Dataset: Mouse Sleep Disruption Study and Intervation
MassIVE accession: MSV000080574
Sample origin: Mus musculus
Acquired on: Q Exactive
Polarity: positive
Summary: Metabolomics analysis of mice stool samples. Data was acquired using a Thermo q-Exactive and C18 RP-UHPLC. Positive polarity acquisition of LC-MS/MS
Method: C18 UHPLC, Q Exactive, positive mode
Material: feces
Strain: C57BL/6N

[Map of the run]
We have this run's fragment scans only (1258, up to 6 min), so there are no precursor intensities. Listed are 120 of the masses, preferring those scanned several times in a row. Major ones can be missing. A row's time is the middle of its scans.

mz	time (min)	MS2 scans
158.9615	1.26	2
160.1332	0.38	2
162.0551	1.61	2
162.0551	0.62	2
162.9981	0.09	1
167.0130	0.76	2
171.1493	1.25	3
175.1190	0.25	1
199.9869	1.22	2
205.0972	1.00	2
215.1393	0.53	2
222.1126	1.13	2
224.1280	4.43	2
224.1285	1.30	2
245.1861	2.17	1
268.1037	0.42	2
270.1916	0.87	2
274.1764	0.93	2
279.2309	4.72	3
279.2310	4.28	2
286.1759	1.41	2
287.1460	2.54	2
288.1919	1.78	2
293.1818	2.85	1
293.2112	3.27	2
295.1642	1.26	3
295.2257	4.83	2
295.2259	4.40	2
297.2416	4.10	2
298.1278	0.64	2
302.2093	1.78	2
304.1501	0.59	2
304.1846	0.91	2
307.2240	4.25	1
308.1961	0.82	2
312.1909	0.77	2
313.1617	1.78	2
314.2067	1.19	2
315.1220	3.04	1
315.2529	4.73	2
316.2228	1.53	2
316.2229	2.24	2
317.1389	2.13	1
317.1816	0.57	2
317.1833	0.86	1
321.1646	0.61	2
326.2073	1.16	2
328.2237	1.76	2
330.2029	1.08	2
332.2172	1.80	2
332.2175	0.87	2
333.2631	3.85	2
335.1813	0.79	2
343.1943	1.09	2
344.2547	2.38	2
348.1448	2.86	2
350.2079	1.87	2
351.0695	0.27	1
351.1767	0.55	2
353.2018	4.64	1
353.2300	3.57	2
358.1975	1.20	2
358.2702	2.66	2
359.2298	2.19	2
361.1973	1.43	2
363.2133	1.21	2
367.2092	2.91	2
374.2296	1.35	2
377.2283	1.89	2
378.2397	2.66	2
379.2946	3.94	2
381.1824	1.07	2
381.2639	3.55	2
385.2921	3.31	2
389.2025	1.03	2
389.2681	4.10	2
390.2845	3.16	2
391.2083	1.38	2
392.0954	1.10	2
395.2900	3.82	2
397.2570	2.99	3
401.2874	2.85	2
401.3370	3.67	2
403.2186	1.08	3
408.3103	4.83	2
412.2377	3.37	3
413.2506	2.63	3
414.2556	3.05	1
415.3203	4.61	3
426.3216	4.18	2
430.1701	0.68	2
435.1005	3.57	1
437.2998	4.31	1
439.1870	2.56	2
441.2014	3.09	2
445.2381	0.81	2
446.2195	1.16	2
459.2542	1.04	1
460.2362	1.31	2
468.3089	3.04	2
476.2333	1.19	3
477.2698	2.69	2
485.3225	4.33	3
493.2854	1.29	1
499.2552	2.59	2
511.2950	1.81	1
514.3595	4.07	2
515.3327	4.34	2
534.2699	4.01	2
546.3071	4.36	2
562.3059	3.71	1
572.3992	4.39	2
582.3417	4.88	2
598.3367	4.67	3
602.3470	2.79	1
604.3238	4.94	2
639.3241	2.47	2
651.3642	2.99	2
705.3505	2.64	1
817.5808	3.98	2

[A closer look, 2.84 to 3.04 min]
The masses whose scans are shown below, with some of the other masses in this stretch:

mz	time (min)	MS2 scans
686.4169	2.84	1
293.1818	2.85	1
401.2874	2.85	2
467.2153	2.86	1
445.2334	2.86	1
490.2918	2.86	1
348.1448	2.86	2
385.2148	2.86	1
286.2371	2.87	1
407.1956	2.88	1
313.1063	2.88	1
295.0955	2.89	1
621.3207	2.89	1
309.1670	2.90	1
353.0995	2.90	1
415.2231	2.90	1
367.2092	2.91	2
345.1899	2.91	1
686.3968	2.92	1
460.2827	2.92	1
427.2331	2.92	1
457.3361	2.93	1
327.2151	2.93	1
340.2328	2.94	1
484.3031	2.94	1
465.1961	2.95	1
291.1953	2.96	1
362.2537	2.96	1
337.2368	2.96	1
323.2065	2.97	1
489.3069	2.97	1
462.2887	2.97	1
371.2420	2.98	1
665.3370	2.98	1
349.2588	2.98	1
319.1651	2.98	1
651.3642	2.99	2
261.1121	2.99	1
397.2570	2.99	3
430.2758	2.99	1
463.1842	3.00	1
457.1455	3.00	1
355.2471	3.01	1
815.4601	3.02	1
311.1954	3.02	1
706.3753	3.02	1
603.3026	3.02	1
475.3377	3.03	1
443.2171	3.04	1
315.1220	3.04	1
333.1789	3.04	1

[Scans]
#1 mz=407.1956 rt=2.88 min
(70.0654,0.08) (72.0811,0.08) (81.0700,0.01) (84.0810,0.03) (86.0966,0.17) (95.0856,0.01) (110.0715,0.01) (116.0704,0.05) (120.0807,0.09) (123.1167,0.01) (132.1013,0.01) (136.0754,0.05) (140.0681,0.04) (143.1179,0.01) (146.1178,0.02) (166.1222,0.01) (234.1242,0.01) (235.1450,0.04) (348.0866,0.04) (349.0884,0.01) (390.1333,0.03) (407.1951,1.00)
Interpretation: Likely formula C22H28N2O4 ([M+Na]+, ion C22H28N2NaO4+). This ion alone may not settle the call. (p = 0.72).
Fragment ions:
70.0654 = C4H8N+
72.0811 = C4H10N+
81.0700 = C6H9+
84.0810 = C5H10N+
86.0966 = C5H12N+
95.0856 = C7H11+
116.0704 = C5H10NO2+
120.0807 = C8H10N+
123.1167 = C9H15+
132.1013 = C6H14NO2+
136.0754 = C8H10NO+
140.0681 = C5H11NNaO2+
143.1179 = C7H15N2O+
146.1178 = C7H16NO2+
166.1222 = C10H16NO+
234.1242 = C15H17NNa+ (C7H11NO4 lost)
407.1951 = precursor

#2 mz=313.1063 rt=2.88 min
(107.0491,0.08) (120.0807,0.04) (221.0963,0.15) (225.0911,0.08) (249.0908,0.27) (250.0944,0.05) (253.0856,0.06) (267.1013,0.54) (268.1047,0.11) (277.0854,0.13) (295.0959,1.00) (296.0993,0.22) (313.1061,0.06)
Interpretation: Likely formula C18H16O5 ([M+H]+, ion C18H17O5+). (p = 0.88).
Fragment ions:
107.0491 = C7H7O+
221.0963 = C16H13O+ (C2H4O4 lost)
225.0911 = C15H13O2+ (C3H4O3 lost)
249.0908 = C17H13O2+ (CH2O2 + H2O lost)
253.0856 = C16H13O3+ (C2H4O2 lost)
267.1013 = C17H15O3+ (CH2O2 lost)
277.0854 = C18H13O3+ (2 H2O lost)
295.0959 = C18H15O4+ (H2O lost)
313.1061 = precursor

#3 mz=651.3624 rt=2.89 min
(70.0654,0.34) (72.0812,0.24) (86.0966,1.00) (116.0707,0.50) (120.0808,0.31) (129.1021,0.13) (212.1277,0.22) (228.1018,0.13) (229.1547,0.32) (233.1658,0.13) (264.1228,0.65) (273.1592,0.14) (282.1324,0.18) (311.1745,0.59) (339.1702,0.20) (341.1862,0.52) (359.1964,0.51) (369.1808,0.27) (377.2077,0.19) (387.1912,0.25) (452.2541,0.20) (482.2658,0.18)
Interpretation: Best ion formula, uncertain: C32H51N4O10+. (p = 0.64).
Fragment ions:
70.0654 = C4H8N+
72.0812 = C4H10N+
86.0966 = C5H12N+
116.0707 = C5H10NO2+
120.0808 = C8H10N+
212.1277 = C11H18NO3+
228.1018 = C14H14NO2+
229.1547 = C11H21N2O3+
233.1658 = C14H21N2O+
264.1228 = C14H18NO4+
273.1592 = C16H21N2O2+
282.1324 = C14H20NO5+
311.1745 = C19H23N2O2+
339.1702 = C20H23N2O3+
341.1862 = C20H25N2O3+
359.1964 = C20H27N2O4+
369.1808 = C21H25N2O4+
377.2077 = C20H29N2O5+
387.1912 = C21H27N2O5+
482.2658 = C29H38O6+•

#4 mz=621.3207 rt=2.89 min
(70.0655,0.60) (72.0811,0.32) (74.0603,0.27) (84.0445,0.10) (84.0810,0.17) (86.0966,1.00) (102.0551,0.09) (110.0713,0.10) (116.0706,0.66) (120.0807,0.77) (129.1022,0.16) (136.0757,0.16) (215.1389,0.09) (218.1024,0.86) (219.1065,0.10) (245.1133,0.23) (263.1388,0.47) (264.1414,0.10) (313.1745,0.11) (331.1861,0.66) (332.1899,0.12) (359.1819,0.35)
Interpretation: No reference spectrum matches. Formula: undetermined. Fragments with one fitting formula: 120.0807 C8H10N+, 116.0706 C5H10NO2+, 102.0551 C4H8NO2+, 86.0966 C5H12N+, 84.0810 C5H10N+, 84.0445 C4H6NO+, 74.0603 C3H8NO+, 72.0811 C4H10N+, 70.0655 C4H8N+. Possible markers: 120.0807 (phenylalanine immonium), 86.0966 (leucine or isoleucine immonium), 84.0810 (lysine or pipecolate immonium).

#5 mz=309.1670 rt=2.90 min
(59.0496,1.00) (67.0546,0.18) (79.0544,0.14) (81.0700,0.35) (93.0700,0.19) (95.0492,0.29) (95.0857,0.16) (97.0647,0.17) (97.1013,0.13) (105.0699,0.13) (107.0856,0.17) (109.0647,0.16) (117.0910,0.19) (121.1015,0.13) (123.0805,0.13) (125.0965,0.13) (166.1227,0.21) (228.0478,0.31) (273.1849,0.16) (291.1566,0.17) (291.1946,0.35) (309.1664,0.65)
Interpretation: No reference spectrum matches. Formula: undetermined. Precursor loses H2O to 291.1566. Fragments with one fitting formula: 121.1015 C9H13+, 107.0856 C8H11+, 105.0699 C8H9+, 97.1013 C7H13+, 95.0857 C7H11+, 93.0700 C7H9+, 81.0700 C6H9+, 79.0544 C6H7+, 67.0546 C5H7+, 59.0496 C3H7O+.

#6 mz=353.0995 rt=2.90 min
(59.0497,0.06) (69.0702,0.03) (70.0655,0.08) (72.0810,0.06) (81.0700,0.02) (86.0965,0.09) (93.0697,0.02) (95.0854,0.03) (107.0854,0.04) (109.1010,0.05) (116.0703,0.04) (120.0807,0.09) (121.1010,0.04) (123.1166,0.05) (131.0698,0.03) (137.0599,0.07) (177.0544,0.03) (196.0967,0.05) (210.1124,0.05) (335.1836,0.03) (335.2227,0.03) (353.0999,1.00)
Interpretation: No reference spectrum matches. Formula: undetermined. Fragments with one fitting formula: 123.1166 C9H15+, 121.1010 C9H13+, 120.0807 C8H10N+, 116.0703 C5H10NO2+, 109.1010 C8H13+, 107.0854 C8H11+, 95.0854 C7H11+, 93.0697 C7H9+, 86.0965 C5H12N+, 81.0700 C6H9+, 72.0810 C4H10N+, 70.0655 C4H8N+, 69.0702 C5H9+, 59.0497 C3H7O+. Possible markers: 120.0807 (phenylalanine immonium), 86.0965 (leucine or isoleucine immonium), 70.0655 (proline immonium).

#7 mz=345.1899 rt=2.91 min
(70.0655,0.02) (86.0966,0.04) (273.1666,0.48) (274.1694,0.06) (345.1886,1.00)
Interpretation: Likely formula C15H30O7 ([M+Na]+, ion C15H30NaO7+). (p = 0.87).
Fragment ions:
273.1666 = C12H26NaO5+ (C3H4O2 lost)
345.1886 = precursor
Possible structures for C15H30O7 [M+Na]+ (probability):
CCCCOCCOCCOCCOCCOCCC(=O)O 0.48
CC(O)COC(C)COC(C)COC(C)COCCC(=O)O 0.08
something else 0.44

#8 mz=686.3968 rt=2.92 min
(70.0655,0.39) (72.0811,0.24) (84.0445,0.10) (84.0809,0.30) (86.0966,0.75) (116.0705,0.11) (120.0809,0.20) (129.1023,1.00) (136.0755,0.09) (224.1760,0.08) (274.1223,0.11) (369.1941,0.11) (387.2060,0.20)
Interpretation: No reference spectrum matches. Formula: undetermined. Fragments with one fitting formula: 120.0809 C8H10N+, 116.0705 C5H10NO2+, 86.0966 C5H12N+, 84.0809 C5H10N+, 84.0445 C4H6NO+, 72.0811 C4H10N+, 70.0655 C4H8N+. Possible markers: 120.0809 (phenylalanine immonium), 86.0966 (leucine or isoleucine immonium), 84.0809 (lysine or pipecolate immonium).

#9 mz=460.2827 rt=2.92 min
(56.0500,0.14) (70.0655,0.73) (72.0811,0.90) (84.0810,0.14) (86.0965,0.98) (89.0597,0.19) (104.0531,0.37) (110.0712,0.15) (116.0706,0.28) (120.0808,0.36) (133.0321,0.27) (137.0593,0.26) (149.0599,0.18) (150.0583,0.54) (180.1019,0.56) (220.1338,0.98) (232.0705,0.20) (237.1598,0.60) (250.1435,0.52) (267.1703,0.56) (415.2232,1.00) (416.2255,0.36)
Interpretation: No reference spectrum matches. Formula: undetermined. Precursor loses C2H7N to 415.2232. Fragments with one fitting formula: 120.0808 C8H10N+, 116.0706 C5H10NO2+, 89.0597 C4H9O2+, 86.0965 C5H12N+, 84.0810 C5H10N+, 72.0811 C4H10N+, 70.0655 C4H8N+, 56.0500 C3H6N+. Possible markers: 120.0808 (phenylalanine immonium), 89.0597 (polyethylene glycol unit), 86.0965 (leucine or isoleucine immonium).

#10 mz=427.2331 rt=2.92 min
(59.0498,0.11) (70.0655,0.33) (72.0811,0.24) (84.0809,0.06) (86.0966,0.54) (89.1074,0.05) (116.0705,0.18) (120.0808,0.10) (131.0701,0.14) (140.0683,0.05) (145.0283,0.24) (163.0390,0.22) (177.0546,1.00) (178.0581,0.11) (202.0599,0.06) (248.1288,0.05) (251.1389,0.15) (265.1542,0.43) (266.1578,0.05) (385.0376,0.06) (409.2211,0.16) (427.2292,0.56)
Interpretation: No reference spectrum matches. Tentative formulas, best first: C23H31N4O4+, score 0.50. The first would be C23H30N4O4 as [M+H]+. If C23H31N4O4+: assigned product ions: 409.2211 C23H29N4O3+, 265.1542 C14H21N2O3+, 251.1389 C13H19N2O3+, 248.1288 C14H18NO3+, 202.0599 C10H8N3O2+, 177.0546 C10H9O3+, 163.0390 C9H7O3+, 145.0283 C9H5O2+, 131.0701 C6H11O3+, 120.0808 C8H10N+, 116.0705 C5H10NO2+, 89.1074 C4H13N2+, 86.0966 C5H12N+, 84.0809 C5H10N+, 72.0811 C4H10N+, 70.0655 C4H8N+, 59.0498 C3H7O+. Precursor loses H2O to 409.2211.

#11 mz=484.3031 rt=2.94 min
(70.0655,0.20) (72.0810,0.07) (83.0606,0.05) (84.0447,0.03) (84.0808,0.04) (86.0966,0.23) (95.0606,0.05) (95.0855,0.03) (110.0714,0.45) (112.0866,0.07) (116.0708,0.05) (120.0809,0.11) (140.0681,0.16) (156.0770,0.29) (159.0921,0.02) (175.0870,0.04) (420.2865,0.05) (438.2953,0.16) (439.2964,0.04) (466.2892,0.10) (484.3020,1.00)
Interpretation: Best ion formula, uncertain: C24H42N3O7+. A better scan would help confirm this. (p = 0.58).
Fragment ions:
70.0655 = C4H8N+
72.0810 = C4H10N+
83.0606 = C4H7N2+
84.0447 = C4H6NO+
84.0808 = C5H10N+
86.0966 = C5H12N+
95.0606 = C5H7N2+
95.0855 = C7H11+
110.0714 = C5H8N3+
112.0866 = C5H10N3+
116.0708 = C5H10NO2+
120.0809 = C8H10N+
156.0770 = C6H10N3O2+
159.0921 = C10H11N2+
175.0870 = C10H11N2O+
420.2865 = C23H38N3O4+ (CH2O2 + H2O lost)
438.2953 = C23H40N3O5+ (CH2O2 lost)
466.2892 = C24H40N3O6+ (H2O lost)
484.3020 = precursor

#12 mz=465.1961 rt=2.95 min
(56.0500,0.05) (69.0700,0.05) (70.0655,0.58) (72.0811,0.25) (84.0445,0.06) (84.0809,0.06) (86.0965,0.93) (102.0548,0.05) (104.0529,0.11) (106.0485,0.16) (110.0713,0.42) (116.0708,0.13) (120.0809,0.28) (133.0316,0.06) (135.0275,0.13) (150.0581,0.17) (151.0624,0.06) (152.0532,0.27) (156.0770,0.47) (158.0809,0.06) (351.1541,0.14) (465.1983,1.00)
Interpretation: Best ion formula, uncertain: C21H29N4O8+. The call may need more than this one scan. (p = 0.57).
Fragment ions:
56.0500 = C3H6N+
69.0700 = C5H9+
70.0655 = C4H8N+
72.0811 = C4H10N+
84.0445 = C4H6NO+
84.0809 = C5H10N+
86.0965 = C5H12N+
102.0548 = C4H8NO2+
110.0713 = C5H8N3+
116.0708 = C5H10NO2+
120.0809 = C8H10N+
156.0770 = C6H10N3O2+
351.1541 = C17H23N2O6+ (C4H6N2O2 lost)
465.1983 = precursor

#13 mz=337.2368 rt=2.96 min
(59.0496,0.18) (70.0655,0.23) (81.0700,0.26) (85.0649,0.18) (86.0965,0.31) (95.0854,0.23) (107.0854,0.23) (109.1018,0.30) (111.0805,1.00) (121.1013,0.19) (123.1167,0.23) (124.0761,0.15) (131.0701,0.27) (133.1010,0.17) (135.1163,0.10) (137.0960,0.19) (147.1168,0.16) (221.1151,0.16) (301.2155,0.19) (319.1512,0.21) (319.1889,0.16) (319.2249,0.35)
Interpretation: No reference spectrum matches. Formula: undetermined. Precursor loses H2O to 319.2249, 2 H2O to 301.2155. Fragments with one fitting formula: 147.1168 C11H15+, 135.1163 C10H15+, 133.1010 C10H13+, 123.1167 C9H15+, 121.1013 C9H13+, 109.1018 C8H13+, 107.0854 C8H11+, 95.0854 C7H11+, 86.0965 C5H12N+, 81.0700 C6H9+, 70.0655 C4H8N+, 59.0496 C3H7O+. Possible markers: 86.0965 (leucine or isoleucine immonium), 70.0655 (proline immonium).

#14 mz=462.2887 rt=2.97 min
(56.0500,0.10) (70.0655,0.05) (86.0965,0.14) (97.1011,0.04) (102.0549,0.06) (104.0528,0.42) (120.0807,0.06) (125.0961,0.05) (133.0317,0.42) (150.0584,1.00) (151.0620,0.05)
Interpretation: Best ion formula, uncertain: C23H44NO6S+. (p = 0.72).
Fragment ions:
56.0500 = C3H6N+
70.0655 = C4H8N+
86.0965 = C5H12N+
97.1011 = C7H13+
102.0549 = C4H8NO2+
104.0528 = C4H10NS+
120.0807 = C8H10N+
125.0961 = C8H13O+
133.0317 = C5H9O2S+
150.0584 = C5H12NO2S+

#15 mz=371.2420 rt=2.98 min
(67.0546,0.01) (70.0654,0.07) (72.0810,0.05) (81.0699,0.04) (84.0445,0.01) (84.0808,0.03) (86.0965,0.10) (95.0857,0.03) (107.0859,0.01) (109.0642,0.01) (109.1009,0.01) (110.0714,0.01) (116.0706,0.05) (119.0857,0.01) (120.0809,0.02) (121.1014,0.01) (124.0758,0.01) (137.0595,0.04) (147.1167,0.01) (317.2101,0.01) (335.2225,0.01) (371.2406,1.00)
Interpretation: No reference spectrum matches. Tentative formulas, best first: C21H31N4O2+, score 0.45. Precursor loses 2 H2O to 335.2225, 3 H2O to 317.2101. Fragments with one fitting formula: 147.1167 C11H15+, 121.1014 C9H13+, 120.0809 C8H10N+, 119.0857 C9H11+, 116.0706 C5H10NO2+, 109.1009 C8H13+, 107.0859 C8H11+, 95.0857 C7H11+, 86.0965 C5H12N+, 84.0808 C5H10N+, 84.0445 C4H6NO+, 81.0699 C6H9+, 72.0810 C4H10N+, 70.0654 C4H8N+, 67.0546 C5H7+. Possible markers: 120.0809 (phenylalanine immonium), 86.0965 (leucine or isoleucine immonium), 84.0808 (lysine or pipecolate immonium).

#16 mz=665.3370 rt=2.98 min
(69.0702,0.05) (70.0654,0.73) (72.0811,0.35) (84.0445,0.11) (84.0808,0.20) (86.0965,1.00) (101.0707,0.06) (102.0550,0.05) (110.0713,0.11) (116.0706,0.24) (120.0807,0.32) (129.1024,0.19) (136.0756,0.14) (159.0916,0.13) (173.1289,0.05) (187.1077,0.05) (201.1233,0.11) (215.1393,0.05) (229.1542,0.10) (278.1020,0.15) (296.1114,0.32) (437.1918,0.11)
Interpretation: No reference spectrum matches. Formula: undetermined. Fragments with one fitting formula: 120.0807 C8H10N+, 116.0706 C5H10NO2+, 102.0550 C4H8NO2+, 101.0707 C4H9N2O+, 86.0965 C5H12N+, 84.0808 C5H10N+, 84.0445 C4H6NO+, 72.0811 C4H10N+, 70.0654 C4H8N+. Possible markers: 120.0807 (phenylalanine immonium), 86.0965 (leucine or isoleucine immonium), 84.0808 (lysine or pipecolate immonium).

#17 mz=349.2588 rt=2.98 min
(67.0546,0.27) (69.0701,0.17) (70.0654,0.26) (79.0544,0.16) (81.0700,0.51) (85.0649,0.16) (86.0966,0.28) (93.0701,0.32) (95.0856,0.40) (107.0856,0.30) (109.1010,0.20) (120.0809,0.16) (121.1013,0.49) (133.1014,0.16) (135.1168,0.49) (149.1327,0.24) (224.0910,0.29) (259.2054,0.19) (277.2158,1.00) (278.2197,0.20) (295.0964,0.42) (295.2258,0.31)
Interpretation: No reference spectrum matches. Tentative formulas, best first: C19H33N4O2+, score 0.12. Precursor loses 3 H2O to 295.2258. Fragments with one fitting formula: 149.1327 C11H17+, 135.1168 C10H15+, 133.1014 C10H13+, 121.1013 C9H13+, 120.0809 C8H10N+, 109.1010 C8H13+, 107.0856 C8H11+, 95.0856 C7H11+, 93.0701 C7H9+, 86.0966 C5H12N+, 81.0700 C6H9+, 79.0544 C6H7+, 70.0654 C4H8N+, 69.0701 C5H9+, 67.0546 C5H7+. Possible markers: 120.0809 (phenylalanine immonium), 86.0966 (leucine or isoleucine immonium), 70.0654 (proline immonium).

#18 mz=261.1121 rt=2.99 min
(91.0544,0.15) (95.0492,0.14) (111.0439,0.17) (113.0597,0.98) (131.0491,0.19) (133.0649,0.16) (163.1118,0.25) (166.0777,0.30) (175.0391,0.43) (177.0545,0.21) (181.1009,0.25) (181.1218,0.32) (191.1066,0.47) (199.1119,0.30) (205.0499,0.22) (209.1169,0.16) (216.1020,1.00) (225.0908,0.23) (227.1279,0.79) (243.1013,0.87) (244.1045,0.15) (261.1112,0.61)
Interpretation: Likely formula C15H16O4 ([M+H]+, ion C15H17O4+). (p = 0.88).
Fragment ions:
91.0544 = C7H7+ (C8H10O4 lost)
95.0492 = C6H7O+ (C9H10O3 lost)
111.0439 = C6H7O2+ (C9H10O2 lost)
113.0597 = C6H9O2+ (C9H8O2 lost)
131.0491 = C9H7O+ (C6H10O3 lost)
133.0649 = C9H9O+ (C6H8O3 lost)
163.1118 = C11H15O+ (C4H2O3 lost)
166.0777 = C13H10+•
175.0391 = C10H7O3+ (C5H10O lost)
177.0545 = C10H9O3+ (C5H8O lost)
181.1009 = C14H13+ (CH4O4 lost)
191.1066 = C12H15O2+ (C3H2O2 lost)
199.1119 = C14H15O+ (CH2O3 lost)
205.0499 = C11H9O4+ (C4H8 lost)
225.0908 = C15H13O2+ (2 H2O lost)
243.1013 = C15H15O3+ (H2O lost)
261.1112 = precursor

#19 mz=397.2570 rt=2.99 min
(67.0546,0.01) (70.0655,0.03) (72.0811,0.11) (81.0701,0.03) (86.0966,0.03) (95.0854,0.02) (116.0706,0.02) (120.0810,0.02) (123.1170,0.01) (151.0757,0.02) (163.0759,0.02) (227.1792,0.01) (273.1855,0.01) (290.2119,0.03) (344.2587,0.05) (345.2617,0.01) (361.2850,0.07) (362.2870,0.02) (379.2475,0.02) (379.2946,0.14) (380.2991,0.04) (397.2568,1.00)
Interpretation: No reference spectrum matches. Formula: undetermined. Precursor loses H2O to 379.2475. Fragments with one fitting formula: 123.1170 C9H15+, 120.0810 C8H10N+, 116.0706 C5H10NO2+, 95.0854 C7H11+, 86.0966 C5H12N+, 81.0701 C6H9+, 72.0811 C4H10N+, 70.0655 C4H8N+, 67.0546 C5H7+. Possible markers: 86.0966 (leucine or isoleucine immonium), 70.0655 (proline immonium).

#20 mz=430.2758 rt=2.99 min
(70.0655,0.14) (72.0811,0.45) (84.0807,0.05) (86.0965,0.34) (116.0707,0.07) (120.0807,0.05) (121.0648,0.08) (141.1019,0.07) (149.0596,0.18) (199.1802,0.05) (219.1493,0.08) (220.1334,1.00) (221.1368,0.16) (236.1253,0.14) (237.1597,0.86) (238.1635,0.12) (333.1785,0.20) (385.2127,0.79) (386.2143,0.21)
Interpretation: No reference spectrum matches. Formula: undetermined. Fragments with one fitting formula: 116.0707 C5H10NO2+, 86.0965 C5H12N+, 72.0811 C4H10N+, 70.0655 C4H8N+. Possible markers: 86.0965 (leucine or isoleucine immonium).

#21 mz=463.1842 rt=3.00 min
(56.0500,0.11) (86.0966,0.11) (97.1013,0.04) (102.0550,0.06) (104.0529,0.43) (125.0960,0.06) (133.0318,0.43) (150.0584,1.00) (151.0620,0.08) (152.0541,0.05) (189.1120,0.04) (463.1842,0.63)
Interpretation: Best ion formula, uncertain: C24H28N2NaO6+. Some main peaks are unassigned, so the spectrum may be mixed.

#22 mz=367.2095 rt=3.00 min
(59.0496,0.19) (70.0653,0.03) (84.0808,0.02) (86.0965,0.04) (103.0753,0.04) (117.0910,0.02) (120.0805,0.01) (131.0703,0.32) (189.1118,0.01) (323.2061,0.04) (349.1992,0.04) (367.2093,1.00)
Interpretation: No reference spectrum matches. Formula: undetermined. Precursor loses H2O to 349.1992. Fragments with one fitting formula: 86.0965 C5H12N+, 84.0808 C5H10N+, 70.0653 C4H8N+, 59.0496 C3H7O+.

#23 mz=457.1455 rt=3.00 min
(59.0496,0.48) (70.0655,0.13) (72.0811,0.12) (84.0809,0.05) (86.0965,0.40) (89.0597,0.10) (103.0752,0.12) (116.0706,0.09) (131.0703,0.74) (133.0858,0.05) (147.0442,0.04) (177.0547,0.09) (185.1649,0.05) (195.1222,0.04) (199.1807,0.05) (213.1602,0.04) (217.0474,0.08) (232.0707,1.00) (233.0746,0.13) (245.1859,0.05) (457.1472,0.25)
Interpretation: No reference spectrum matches. Formula: undetermined. Fragments with one fitting formula: 116.0706 C5H10NO2+, 89.0597 C4H9O2+, 86.0965 C5H12N+, 72.0811 C4H10N+, 70.0655 C4H8N+, 59.0496 C3H7O+. Possible markers: 86.0965 (leucine or isoleucine immonium).

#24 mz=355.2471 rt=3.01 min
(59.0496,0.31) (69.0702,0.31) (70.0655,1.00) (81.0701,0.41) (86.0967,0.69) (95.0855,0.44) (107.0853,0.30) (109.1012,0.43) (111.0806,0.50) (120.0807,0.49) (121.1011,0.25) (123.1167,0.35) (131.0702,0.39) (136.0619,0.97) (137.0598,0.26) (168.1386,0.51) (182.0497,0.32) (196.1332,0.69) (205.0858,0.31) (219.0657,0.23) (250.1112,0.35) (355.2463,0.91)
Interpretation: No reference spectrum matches. Formula: undetermined. Fragments with one fitting formula: 123.1167 C9H15+, 121.1011 C9H13+, 120.0807 C8H10N+, 109.1012 C8H13+, 107.0853 C8H11+, 95.0855 C7H11+, 86.0967 C5H12N+, 81.0701 C6H9+, 70.0655 C4H8N+, 69.0702 C5H9+, 59.0496 C3H7O+. Possible markers: 120.0807 (phenylalanine immonium), 86.0967 (leucine or isoleucine immonium), 70.0655 (proline immonium).

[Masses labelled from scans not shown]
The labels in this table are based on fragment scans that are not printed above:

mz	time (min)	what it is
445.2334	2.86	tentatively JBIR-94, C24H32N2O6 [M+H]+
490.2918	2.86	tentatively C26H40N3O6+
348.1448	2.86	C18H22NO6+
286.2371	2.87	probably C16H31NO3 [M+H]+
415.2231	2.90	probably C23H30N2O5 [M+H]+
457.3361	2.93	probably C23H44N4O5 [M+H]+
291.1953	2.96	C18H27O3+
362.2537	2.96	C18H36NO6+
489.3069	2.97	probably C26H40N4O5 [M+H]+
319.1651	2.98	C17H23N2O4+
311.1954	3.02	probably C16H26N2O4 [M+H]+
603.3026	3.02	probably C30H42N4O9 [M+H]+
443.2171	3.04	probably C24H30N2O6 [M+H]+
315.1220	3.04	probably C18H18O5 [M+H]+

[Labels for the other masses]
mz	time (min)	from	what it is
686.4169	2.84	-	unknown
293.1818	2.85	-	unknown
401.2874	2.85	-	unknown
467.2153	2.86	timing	probably [M+Na]+ of the molecule that gives 445.2334 (tentatively JBIR-94)
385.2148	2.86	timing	probably [M+H]+ of the molecule that gives 407.1956 (C22H28N2O4)
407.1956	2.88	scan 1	probably C22H28N2O4 [M+Na]+
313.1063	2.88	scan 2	probably C18H16O5 [M+H]+
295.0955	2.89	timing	probably [M+H-H2O]+ of the molecule that gives 313.1063 (C18H16O5)
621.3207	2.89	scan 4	unknown
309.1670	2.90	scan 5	unknown
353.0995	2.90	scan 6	unknown
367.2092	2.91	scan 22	unknown
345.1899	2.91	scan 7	probably C15H30O7 [M+Na]+
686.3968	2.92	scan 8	unknown
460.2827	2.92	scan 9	unknown
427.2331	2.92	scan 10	unknown
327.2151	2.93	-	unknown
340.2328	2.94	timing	probably [M+NH4]+ of the molecule that gives 345.1899 (C15H30O7)
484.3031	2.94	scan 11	tentatively C24H42N3O7+
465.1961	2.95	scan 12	tentatively C21H29N4O8+
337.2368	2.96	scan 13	unknown
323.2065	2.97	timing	probably [M+H]+ of the molecule that gives 345.1899 (C15H30O7)
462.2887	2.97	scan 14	tentatively C23H44NO6S+
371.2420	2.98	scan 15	unknown
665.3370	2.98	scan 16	unknown
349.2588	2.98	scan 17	unknown
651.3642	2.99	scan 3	tentatively C32H51N4O10+
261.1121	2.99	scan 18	probably C15H16O4 [M+H]+
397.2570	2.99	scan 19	unknown
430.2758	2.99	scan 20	unknown
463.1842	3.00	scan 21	tentatively C24H28N2NaO6+ (the spectrum may be mixed)
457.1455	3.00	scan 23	unknown
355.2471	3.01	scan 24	unknown
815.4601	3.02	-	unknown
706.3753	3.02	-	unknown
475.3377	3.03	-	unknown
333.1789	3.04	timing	probably [M+Na]+ of the molecule that gives 311.1954 (C16H26N2O4)

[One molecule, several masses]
- At 2.86 min, 2 masses probably come from one molecule, tentatively JBIR-94 (C24H32N2O6): 445.2334 [M+H]+ and 467.2153 [M+Na]+.
- At 2.88 min, 2 masses probably come from one molecule, C22H28N2O4: 407.1956 [M+Na]+ and 385.2148 [M+H]+.
- At 2.88 min, 2 masses probably come from one molecule, C18H16O5: 313.1063 [M+H]+ and 295.0955 [M+H-H2O]+.
- At 2.91 min, 3 masses probably come from one molecule, C15H30O7: 345.1899 [M+Na]+, 323.2065 [M+H]+ and 340.2328 [M+NH4]+.
- At 3.02 min, 2 masses probably come from one molecule, C16H26N2O4: 311.1954 [M+H]+ and 333.1789 [M+Na]+.